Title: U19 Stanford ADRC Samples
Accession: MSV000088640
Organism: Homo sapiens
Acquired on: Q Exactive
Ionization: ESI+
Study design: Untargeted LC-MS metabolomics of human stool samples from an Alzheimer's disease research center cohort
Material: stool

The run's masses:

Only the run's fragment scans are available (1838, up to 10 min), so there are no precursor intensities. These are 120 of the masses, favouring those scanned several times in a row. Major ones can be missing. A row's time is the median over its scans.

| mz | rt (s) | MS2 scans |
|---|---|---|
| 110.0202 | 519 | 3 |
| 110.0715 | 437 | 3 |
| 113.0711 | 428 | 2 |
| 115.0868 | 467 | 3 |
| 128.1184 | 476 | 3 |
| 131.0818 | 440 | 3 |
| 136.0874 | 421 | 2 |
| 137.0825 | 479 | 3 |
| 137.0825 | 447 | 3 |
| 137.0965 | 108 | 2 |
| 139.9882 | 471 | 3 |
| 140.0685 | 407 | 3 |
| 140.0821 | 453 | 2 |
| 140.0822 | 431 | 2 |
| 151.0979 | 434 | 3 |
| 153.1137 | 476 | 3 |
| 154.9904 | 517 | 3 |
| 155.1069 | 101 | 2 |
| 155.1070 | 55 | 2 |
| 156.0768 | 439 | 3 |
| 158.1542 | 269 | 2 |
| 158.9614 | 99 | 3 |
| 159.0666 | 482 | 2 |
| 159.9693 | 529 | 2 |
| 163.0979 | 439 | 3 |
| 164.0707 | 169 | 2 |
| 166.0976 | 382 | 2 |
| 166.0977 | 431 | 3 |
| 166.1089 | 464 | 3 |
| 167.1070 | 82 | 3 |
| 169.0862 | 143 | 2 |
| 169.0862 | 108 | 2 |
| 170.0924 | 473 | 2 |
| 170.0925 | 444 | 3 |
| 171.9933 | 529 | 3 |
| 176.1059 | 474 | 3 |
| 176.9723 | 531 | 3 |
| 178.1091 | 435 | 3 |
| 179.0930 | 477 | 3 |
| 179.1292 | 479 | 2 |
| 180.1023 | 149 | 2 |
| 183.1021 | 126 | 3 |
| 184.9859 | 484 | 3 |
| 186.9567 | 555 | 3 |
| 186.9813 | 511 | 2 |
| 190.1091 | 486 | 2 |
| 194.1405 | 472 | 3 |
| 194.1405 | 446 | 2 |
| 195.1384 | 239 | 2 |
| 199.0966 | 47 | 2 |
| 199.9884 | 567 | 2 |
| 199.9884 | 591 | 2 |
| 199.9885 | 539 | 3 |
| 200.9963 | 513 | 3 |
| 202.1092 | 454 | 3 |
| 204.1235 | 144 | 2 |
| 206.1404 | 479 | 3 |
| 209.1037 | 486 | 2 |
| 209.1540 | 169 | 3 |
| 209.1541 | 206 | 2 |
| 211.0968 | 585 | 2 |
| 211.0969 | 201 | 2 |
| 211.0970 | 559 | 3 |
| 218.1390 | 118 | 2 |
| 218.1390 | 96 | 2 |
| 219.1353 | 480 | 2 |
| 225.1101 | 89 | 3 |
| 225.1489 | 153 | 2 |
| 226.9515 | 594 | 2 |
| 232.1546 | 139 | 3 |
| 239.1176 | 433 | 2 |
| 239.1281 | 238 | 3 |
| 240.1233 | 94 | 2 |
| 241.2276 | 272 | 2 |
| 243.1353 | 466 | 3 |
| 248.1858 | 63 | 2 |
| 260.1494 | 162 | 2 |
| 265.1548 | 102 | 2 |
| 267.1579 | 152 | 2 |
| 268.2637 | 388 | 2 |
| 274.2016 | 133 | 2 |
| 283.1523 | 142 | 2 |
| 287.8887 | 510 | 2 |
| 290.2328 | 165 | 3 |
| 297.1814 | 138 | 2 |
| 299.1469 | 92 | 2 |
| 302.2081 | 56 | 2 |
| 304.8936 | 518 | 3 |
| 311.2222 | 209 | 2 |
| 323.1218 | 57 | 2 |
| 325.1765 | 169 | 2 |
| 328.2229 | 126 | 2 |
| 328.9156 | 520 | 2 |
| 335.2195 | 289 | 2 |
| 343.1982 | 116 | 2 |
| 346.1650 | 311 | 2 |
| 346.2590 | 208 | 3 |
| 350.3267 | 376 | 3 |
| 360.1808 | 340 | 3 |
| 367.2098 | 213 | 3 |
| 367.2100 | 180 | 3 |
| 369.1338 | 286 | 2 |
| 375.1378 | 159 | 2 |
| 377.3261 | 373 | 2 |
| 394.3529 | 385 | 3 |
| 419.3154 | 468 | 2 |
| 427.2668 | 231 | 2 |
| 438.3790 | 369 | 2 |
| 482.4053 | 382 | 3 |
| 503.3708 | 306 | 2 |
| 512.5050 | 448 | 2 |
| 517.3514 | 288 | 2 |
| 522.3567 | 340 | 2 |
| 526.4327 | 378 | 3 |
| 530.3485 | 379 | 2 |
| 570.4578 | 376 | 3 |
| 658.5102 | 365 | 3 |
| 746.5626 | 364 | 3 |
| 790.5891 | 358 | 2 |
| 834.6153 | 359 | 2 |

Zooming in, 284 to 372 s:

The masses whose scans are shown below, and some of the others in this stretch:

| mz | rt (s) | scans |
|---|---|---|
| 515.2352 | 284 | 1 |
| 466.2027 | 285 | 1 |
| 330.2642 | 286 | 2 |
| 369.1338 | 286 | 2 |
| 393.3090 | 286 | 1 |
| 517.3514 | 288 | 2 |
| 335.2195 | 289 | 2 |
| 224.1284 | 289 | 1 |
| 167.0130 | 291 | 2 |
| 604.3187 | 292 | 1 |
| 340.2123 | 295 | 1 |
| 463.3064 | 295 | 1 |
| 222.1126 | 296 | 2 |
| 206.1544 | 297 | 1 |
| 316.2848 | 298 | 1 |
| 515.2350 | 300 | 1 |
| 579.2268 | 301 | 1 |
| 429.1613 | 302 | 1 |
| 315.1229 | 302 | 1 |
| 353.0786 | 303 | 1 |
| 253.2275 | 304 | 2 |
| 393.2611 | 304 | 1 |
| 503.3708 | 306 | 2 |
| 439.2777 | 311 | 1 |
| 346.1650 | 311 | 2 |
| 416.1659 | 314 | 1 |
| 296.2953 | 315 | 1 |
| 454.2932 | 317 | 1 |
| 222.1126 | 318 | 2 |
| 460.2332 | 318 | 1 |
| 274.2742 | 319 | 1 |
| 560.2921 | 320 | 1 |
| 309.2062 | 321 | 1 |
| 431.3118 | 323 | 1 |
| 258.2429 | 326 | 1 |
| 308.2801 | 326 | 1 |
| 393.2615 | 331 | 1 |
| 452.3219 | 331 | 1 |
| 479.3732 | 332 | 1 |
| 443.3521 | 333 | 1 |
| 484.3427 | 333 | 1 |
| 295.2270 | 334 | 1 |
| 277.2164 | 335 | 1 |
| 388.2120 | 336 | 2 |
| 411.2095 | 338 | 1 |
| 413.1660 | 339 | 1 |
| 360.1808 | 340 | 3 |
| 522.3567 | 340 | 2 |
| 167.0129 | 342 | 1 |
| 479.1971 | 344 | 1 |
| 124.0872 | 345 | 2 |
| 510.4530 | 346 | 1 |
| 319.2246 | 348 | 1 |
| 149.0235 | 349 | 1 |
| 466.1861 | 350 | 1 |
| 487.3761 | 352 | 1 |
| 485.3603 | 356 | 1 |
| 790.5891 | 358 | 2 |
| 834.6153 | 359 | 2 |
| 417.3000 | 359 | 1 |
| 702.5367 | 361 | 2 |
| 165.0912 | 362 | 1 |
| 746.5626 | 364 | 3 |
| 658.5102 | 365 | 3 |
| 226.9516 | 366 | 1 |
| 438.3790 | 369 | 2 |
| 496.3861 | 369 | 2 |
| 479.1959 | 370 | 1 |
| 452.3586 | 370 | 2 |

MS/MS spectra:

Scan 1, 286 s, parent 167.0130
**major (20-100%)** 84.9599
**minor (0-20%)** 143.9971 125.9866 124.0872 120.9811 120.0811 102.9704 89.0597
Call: Likely inorganic or metal-containing ion. Estimated probability 0.80.

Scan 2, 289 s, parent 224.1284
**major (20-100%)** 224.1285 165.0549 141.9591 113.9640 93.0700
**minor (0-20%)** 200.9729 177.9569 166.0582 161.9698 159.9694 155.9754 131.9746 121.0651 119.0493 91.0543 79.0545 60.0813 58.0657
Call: The ion is C12H18NO3+. Estimated probability 1.00.
Assigned peaks:
- m/z 58.0657 C3H8N+ loss of C9H10O3
- m/z 60.0813 C3H10N+ loss of C9H8O3
- m/z 79.0545 C6H7+ loss of C6H11NO3
- m/z 91.0543 C7H7+ loss of C5H11NO3
- m/z 93.0700 C7H9+ loss of C5H9NO3
- m/z 119.0493 C8H7O+ loss of C4H11NO2
- m/z 121.0651 C8H9O+ loss of C4H9NO2
- m/z 165.0549 C9H9O3+ loss of C3H9N
- m/z 224.1285 precursor

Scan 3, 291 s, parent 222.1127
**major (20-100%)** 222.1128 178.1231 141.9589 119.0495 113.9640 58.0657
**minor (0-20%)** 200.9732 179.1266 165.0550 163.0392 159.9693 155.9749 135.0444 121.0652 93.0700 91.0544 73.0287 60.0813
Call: The ion is C12H16NO3+. Estimated probability 1.00.
Assigned peaks:
- m/z 58.0657 C3H8N+ loss of C9H8O3
- m/z 60.0813 C3H10N+ loss of C9H6O3
- m/z 73.0287 C3H5O2+ loss of C9H11NO
- m/z 91.0544 C7H7+ loss of C5H9NO3
- m/z 93.0700 C7H9+ loss of C5H7NO3
- m/z 119.0495 C8H7O+ loss of C4H9NO2
- m/z 121.0652 C8H9O+ loss of C4H7NO2
- m/z 135.0444 C8H7O2+ loss of C4H9NO
- m/z 163.0392 C9H7O3+ loss of C3H9N
- m/z 165.0550 C9H9O3+ loss of C3H7N
- m/z 178.1231 C11H16NO+ loss of CO2
- m/z 222.1128 precursor

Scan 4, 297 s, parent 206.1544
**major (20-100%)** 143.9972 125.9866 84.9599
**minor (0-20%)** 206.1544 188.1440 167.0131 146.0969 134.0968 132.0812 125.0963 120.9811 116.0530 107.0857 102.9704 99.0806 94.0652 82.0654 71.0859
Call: Best ion formula, uncertain: C13H20NO+. Much of the strong signal is not assigned to this ion.

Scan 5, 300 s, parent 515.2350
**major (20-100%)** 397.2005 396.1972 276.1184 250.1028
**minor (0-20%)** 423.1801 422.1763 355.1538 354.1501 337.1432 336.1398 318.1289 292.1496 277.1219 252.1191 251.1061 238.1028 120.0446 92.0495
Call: Likely CC(C)c1c(C(=O)Nc2ccccc2)c(-c2ccccc2)c(-c2ccc(F)cc2)n1CCC(O)CC(=O)O (C31H31FN2O4, [M+H]+). Estimated probability 0.71.
Assigned peaks:
- m/z 120.0446 C7H6NO+ (piece *C(=O)Nc1ccccc1)
- m/z 238.1028 C16H13FN+
- m/z 250.1028 C17H13FN+
- m/z 276.1184 C19H15FN+
- m/z 292.1496 C20H19FN+
Ranked candidates for C31H31FN2O4 [M+H]+:
- CC(C)c1c(C(=O)Nc2ccccc2)c(-c2ccccc2)c(-c2ccc(F)cc2)n1CCC(O)CC(=O)O: 71%
- something else: 29%

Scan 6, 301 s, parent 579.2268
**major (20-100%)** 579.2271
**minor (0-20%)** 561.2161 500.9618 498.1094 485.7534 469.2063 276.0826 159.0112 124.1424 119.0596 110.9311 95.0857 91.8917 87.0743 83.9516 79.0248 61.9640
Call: The ion is C33H33FN2NaO5+. This ion alone may not settle the call.

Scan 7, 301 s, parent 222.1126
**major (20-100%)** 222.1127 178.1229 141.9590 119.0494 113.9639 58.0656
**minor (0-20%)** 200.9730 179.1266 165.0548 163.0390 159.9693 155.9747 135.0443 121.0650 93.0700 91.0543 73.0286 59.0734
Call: The ion is C12H16NO3+. Estimated probability 1.00.
Assigned peaks:
- m/z 58.0656 C3H8N+ loss of C9H8O3
- m/z 73.0286 C3H5O2+ loss of C9H11NO
- m/z 91.0543 C7H7+ loss of C5H9NO3
- m/z 93.0700 C7H9+ loss of C5H7NO3
- m/z 119.0494 C8H7O+ loss of C4H9NO2
- m/z 121.0650 C8H9O+ loss of C4H7NO2
- m/z 135.0443 C8H7O2+ loss of C4H9NO
- m/z 163.0390 C9H7O3+ loss of C3H9N
- m/z 165.0548 C9H9O3+ loss of C3H7N
- m/z 178.1229 C11H16NO+ loss of CO2
- m/z 222.1127 precursor

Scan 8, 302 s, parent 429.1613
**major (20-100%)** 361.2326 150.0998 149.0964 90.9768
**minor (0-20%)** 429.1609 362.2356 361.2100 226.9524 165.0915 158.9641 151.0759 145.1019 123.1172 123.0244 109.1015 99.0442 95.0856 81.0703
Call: By mass alone: 165.0915 C10H13O2+, 151.0759 C9H11O2+, 149.0964 C10H13O+. Formula: undetermined. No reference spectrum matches.

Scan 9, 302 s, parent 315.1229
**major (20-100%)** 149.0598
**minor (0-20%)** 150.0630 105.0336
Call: Likely Diethylene glycol dibenzoate, O=C(OCCOCCOC(=O)c1ccccc1)c1ccccc1 (C18H18O5, [M+H]+). Estimated probability 0.84.
Assigned peaks:
- m/z 105.0336 C7H5O+ benzoyl
- m/z 149.0598 C9H9O2+ (piece *CCOC(=O)c1ccccc1)
Ranked candidates for C18H18O5 [M+H]+:
- Diethylene glycol dibenzoate, O=C(OCCOCCOC(=O)c1ccccc1)c1ccccc1: 84%
- something else: 16%

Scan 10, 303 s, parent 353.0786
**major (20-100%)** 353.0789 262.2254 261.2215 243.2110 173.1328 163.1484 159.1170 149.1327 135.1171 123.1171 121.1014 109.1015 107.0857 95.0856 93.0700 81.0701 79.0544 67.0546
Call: Elutes with scan 9, and the two masses fit one molecule, C18H18O5, as [M+H]+ there and [M+K]+ here. From this scan alone: By mass alone: 173.1328 C13H17+, 159.1170 C12H15+, 149.1327 C11H17+, 135.1171 C10H15+, 123.1171 C9H15+, 121.1014 C9H13+, 109.1015 C8H13+, 107.0857 C8H11+, 95.0856 C7H11+, 93.0700 C7H9+, 81.0701 C6H9+, 79.0544 C6H7+, 67.0546 C5H7+. Formula: undetermined. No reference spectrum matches.

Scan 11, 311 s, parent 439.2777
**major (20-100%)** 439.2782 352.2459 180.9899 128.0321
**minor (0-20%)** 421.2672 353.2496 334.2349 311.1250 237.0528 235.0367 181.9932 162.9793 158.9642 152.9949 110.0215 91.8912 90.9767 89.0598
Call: Likely formula C21H40N2O6 ([M+Na]+, ion C21H40N2NaO6+). Estimated probability 0.78.
Assigned peaks:
- m/z 110.0215 C3H5NNaO2+
- m/z 128.0321 C3H7NNaO3+
- m/z 334.2349 C18H33NNaO3+ loss of C3H7NO3
- m/z 352.2459 C18H35NNaO4+ loss of C3H5NO2
- m/z 421.2672 C21H38N2NaO5+ loss of H2O
- m/z 439.2782 precursor

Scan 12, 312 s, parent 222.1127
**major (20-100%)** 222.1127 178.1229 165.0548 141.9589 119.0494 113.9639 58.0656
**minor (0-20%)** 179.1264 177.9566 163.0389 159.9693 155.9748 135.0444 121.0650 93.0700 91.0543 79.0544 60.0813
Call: The ion is C12H16NO3+. Estimated probability 1.00.
Assigned peaks:
- m/z 58.0656 C3H8N+ loss of C9H8O3
- m/z 60.0813 C3H10N+ loss of C9H6O3
- m/z 79.0544 C6H7+ loss of C6H9NO3
- m/z 91.0543 C7H7+ loss of C5H9NO3
- m/z 93.0700 C7H9+ loss of C5H7NO3
- m/z 119.0494 C8H7O+ loss of C4H9NO2
- m/z 121.0650 C8H9O+ loss of C4H7NO2
- m/z 135.0444 C8H7O2+ loss of C4H9NO
- m/z 163.0389 C9H7O3+ loss of C3H9N
- m/z 165.0548 C9H9O3+ loss of C3H7N
- m/z 178.1229 C11H16NO+ loss of CO2
- m/z 222.1127 precursor

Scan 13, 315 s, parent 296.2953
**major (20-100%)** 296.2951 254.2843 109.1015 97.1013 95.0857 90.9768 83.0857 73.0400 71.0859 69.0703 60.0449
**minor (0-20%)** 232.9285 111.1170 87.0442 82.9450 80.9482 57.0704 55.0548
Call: Likely formula C19H37NO ([M+H]+, ion C19H38NO+). Estimated probability 0.74.
Assigned peaks:
- m/z 55.0548 C4H7+
- m/z 57.0704 C4H9+
- m/z 60.0449 C2H6NO+
- m/z 69.0703 C5H9+
- m/z 71.0859 C5H11+
- m/z 83.0857 C6H11+
- m/z 95.0857 C7H11+
- m/z 97.1013 C7H13+ loss of C12H25NO
- m/z 109.1015 C8H13+ loss of C11H25NO
- m/z 111.1170 C8H15+ loss of C11H23NO
- m/z 254.2843 C17H36N+ loss of C2H2O
- m/z 296.2951 precursor

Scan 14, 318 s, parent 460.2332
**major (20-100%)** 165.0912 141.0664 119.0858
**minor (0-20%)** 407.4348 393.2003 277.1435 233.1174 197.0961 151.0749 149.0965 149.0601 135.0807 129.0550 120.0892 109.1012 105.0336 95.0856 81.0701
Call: Likely formula C25H30O7 ([M+NH4]+, ion C25H34NO7+). Estimated probability 0.76.
Assigned peaks:
- m/z 81.0701 C6H9+
- m/z 95.0856 C7H11+
- m/z 105.0336 C7H5O+
- m/z 109.1012 C8H13+
- m/z 119.0858 C9H11+
- m/z 129.0550 C6H9O3+
- m/z 135.0807 C9H11O+
- m/z 149.0601 C9H9O2+
- m/z 149.0965 C10H13O+
- m/z 151.0749 C9H11O2+
- m/z 165.0912 C10H13O2+
- m/z 197.0961 C14H13O+
- m/z 233.1174 C14H17O3+
- m/z 277.1435 C16H21O4+ loss of C9H13NO3

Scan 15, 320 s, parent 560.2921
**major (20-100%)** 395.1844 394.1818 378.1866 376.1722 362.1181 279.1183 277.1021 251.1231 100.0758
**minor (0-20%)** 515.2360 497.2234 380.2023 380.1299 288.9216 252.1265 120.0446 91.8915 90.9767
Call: Mass differences fit C2H7N to 515.2360. By mass alone: 100.0758 C5H10NO+. Formula: undetermined. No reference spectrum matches.

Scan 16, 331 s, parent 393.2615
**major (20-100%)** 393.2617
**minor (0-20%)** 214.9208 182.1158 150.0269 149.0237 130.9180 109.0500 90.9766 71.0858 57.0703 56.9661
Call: Best ion formula, uncertain: C21H38NaO5+. This scan alone may not settle the call.

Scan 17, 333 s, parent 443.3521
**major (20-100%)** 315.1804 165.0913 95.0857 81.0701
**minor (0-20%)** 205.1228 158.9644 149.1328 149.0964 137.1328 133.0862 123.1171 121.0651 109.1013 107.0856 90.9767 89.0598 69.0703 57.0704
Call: Likely formula C29H46O3 ([M+H]+, ion C29H47O3+). Estimated probability 0.80. Class: Prenol lipids.
Assigned peaks:
- m/z 57.0704 C4H9+
- m/z 69.0703 C5H9+
- m/z 81.0701 C6H9+
- m/z 95.0857 C7H11+
- m/z 107.0856 C8H11+
- m/z 109.1013 C8H13+
- m/z 121.0651 C8H9O+
- m/z 123.1171 C9H15+
- m/z 137.1328 C10H17+
- m/z 149.0964 C10H13O+
- m/z 149.1328 C11H17+
- m/z 165.0913 C10H13O2+
- m/z 205.1228 C13H17O2+
Ranked candidates for C29H46O3 [M+H]+:
- CC(C)=CCCC(C)=CCCC(C)=CCCC(C)(O)CCc1c(C)c(O)c(C)c(C)c1O: 17%
- CC(C)=CCCC(C)=CCCC(C)=CCCC(C)(O)CCc1c(C)c(C)c(O)c(O)c1C: 5%
- something else: 78%

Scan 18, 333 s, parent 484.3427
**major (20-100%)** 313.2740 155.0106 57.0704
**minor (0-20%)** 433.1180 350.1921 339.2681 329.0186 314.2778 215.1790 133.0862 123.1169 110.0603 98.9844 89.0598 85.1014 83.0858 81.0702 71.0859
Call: The ion is C30H46NO4+. This scan alone may not settle the call. Estimated probability 0.96.
Assigned peaks:
- m/z 57.0704 C4H9+
- m/z 71.0859 C5H11+
- m/z 81.0702 C6H9+
- m/z 83.0858 C6H11+
- m/z 85.1014 C6H13+
- m/z 110.0603 C6H8NO+
- m/z 123.1169 C9H15+
- m/z 215.1790 C16H23+
- m/z 313.2740 C19H37O3+ loss of C11H9NO
- m/z 339.2681 C24H35O+ loss of C6H11NO3

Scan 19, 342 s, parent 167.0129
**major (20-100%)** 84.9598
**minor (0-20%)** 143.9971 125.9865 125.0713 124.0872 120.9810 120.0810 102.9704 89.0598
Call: Reads as calcium adduct ion (CaC5H7N2O2+). Estimated probability 0.86.

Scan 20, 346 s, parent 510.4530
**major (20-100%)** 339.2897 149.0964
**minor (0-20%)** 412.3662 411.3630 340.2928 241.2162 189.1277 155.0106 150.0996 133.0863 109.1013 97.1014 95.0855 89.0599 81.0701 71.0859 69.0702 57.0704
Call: Candidate ion formulas, none certain: C31H60NO4+ 0.72. Assuming C31H60NO4+: fragment formulas: 411.3630 C29H47O+, 339.2897 C21H39O3+, 149.0964 C10H13O+, 95.0855 C7H11+, 81.0701 C6H9+, 69.0702 C5H9+. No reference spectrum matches.

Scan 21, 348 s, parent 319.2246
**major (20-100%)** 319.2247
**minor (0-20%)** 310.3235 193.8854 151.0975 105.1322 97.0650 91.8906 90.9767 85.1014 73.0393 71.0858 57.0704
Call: The ion is C18H32NaO3+. This ion alone may not settle the call.

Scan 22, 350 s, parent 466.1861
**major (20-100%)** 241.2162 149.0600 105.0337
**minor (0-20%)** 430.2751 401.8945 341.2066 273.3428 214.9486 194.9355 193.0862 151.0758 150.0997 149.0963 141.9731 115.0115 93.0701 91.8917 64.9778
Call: Likely formula C26H24O7 ([M+NH4]+, ion C26H28NO7+). This scan alone may not settle the call. Estimated probability 0.90.
Assigned peaks:
- m/z 93.0701 C7H9+
- m/z 105.0337 C7H5O+
- m/z 149.0600 C9H9O2+
- m/z 149.0963 C10H13O+
- m/z 151.0758 C9H11O2+
- m/z 193.0862 C11H13O3+
Ranked candidates for C26H24O7 [M+NH4]+:
- O=C(OCCOCCOC(=O)c1ccccc1COC(=O)c1ccccc1)c1ccccc1 (in silico): 10%
- something else: 90%

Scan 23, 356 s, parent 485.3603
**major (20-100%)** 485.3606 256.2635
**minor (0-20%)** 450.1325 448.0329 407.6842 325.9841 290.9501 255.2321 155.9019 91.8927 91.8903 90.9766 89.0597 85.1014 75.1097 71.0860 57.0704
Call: Best ion formula, uncertain: C29H50NaO4+. This ion alone may not settle the call.

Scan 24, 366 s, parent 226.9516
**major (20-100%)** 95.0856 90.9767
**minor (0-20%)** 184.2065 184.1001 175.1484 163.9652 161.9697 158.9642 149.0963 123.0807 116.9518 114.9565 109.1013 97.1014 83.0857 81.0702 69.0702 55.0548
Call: Formula: undetermined. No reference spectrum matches.

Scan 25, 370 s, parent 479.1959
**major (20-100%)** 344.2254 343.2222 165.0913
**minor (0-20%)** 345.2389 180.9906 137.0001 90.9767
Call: Formula: undetermined. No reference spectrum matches.

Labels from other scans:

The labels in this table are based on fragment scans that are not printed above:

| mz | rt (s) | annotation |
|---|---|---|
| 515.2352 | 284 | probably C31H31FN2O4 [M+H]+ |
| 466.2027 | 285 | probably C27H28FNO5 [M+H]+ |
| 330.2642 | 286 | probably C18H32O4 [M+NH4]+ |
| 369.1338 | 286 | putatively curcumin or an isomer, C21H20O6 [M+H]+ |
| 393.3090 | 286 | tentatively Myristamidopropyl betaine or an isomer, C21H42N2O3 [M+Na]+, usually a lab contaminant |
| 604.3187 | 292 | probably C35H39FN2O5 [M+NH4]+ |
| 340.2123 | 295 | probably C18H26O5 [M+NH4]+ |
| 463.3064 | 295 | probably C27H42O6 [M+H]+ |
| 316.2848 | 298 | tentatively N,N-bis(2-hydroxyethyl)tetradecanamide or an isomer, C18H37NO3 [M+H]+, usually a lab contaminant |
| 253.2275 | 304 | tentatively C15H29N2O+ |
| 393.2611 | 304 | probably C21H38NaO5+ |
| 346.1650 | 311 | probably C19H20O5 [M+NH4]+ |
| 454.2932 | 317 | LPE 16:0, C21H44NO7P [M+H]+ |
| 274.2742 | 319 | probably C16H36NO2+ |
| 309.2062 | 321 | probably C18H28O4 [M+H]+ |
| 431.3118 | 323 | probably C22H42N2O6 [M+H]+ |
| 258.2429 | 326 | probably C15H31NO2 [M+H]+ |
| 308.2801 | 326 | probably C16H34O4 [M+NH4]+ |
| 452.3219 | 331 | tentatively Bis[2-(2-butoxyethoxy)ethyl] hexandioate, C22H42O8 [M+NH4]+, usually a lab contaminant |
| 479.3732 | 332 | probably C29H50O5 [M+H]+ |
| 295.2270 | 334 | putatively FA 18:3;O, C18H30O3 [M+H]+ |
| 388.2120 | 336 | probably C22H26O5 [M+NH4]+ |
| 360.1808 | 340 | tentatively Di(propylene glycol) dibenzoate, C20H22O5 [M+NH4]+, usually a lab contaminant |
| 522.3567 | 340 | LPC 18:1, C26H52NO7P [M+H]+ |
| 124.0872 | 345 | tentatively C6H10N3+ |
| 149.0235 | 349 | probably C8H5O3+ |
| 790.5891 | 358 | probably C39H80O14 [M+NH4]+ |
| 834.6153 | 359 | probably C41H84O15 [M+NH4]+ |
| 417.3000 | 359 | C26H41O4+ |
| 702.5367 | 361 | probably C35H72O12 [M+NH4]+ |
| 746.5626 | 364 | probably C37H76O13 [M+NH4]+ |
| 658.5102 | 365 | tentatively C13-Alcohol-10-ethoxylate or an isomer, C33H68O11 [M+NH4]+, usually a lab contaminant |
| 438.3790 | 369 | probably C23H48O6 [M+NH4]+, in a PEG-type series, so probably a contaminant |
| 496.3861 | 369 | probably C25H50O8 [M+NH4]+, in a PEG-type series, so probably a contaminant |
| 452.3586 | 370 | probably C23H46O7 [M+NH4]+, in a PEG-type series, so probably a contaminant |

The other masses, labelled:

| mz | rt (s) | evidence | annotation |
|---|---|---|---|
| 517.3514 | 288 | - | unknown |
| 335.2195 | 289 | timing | probably [M+Na]+ of the molecule that gives 330.2642 (C18H32O4) |
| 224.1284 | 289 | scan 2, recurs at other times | C12H18NO3+ (perhaps background, or a peak's tail) |
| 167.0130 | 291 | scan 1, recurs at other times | probably an inorganic or metal-containing ion (perhaps background, or a peak's tail) |
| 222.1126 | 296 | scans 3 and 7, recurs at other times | C12H16NO3+ (perhaps background, or a peak's tail) |
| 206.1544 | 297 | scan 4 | tentatively C13H20NO+ (the spectrum may be mixed) |
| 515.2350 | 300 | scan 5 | likely CC(C)c1c(C(=O)Nc2ccccc2)c(-c2ccccc2)c(-c2ccc(F)cc2)n1CCC(O)CC(=O)O, C31H31FN2O4 [M+H]+ |
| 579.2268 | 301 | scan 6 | probably C33H33FN2NaO5+ |
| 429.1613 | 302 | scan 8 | unknown |
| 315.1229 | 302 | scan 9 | likely Diethylene glycol dibenzoate, C18H18O5 [M+H]+, usually a lab contaminant |
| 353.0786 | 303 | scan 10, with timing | probably [M+K]+ of the molecule that gives 315.1229 (likely Diethylene glycol dibenzoate), usually a lab contaminant |
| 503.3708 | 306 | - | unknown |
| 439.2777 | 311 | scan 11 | probably C21H40N2O6 [M+Na]+ |
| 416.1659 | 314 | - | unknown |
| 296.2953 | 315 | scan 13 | probably C19H37NO [M+H]+ |
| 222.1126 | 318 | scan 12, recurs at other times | C12H16NO3+ (perhaps background, or a peak's tail) |
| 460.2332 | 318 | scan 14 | probably C25H30O7 [M+NH4]+ |
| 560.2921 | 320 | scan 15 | unknown |
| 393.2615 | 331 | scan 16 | tentatively C21H38NaO5+ |
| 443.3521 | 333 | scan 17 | probably C29H46O3 [M+H]+ |
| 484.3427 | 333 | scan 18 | probably C30H46NO4+ |
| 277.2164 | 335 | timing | probably [M+H-H2O]+ of the molecule that gives 295.2270 (putatively FA 18:3;O) |
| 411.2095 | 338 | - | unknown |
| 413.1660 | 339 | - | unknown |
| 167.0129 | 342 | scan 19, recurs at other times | probably a calcium adduct ion (perhaps background, or a peak's tail) |
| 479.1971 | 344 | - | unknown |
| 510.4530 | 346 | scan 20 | unknown |
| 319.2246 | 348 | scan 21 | probably C18H32NaO3+ |
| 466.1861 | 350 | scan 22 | probably C26H24O7 [M+NH4]+ |
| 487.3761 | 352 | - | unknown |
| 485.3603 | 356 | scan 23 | tentatively C29H50NaO4+ |
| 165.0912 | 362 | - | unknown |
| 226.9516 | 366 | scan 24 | unknown |
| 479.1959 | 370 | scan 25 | unknown |

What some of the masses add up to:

- At 286 s, 2 masses probably come from one molecule, C18H32O4: 330.2642 [M+NH4]+ and 335.2195 [M+Na]+.
- At 302 s, 2 masses probably come from one molecule, likely Diethylene glycol dibenzoate (C18H18O5), usually a lab contaminant: 315.1229 [M+H]+ and 353.0786 [M+K]+.
- At 334 s, 2 masses probably come from one molecule, putatively FA 18:3;O (C18H30O3): 295.2270 [M+H]+ and 277.2164 [M+H-H2O]+.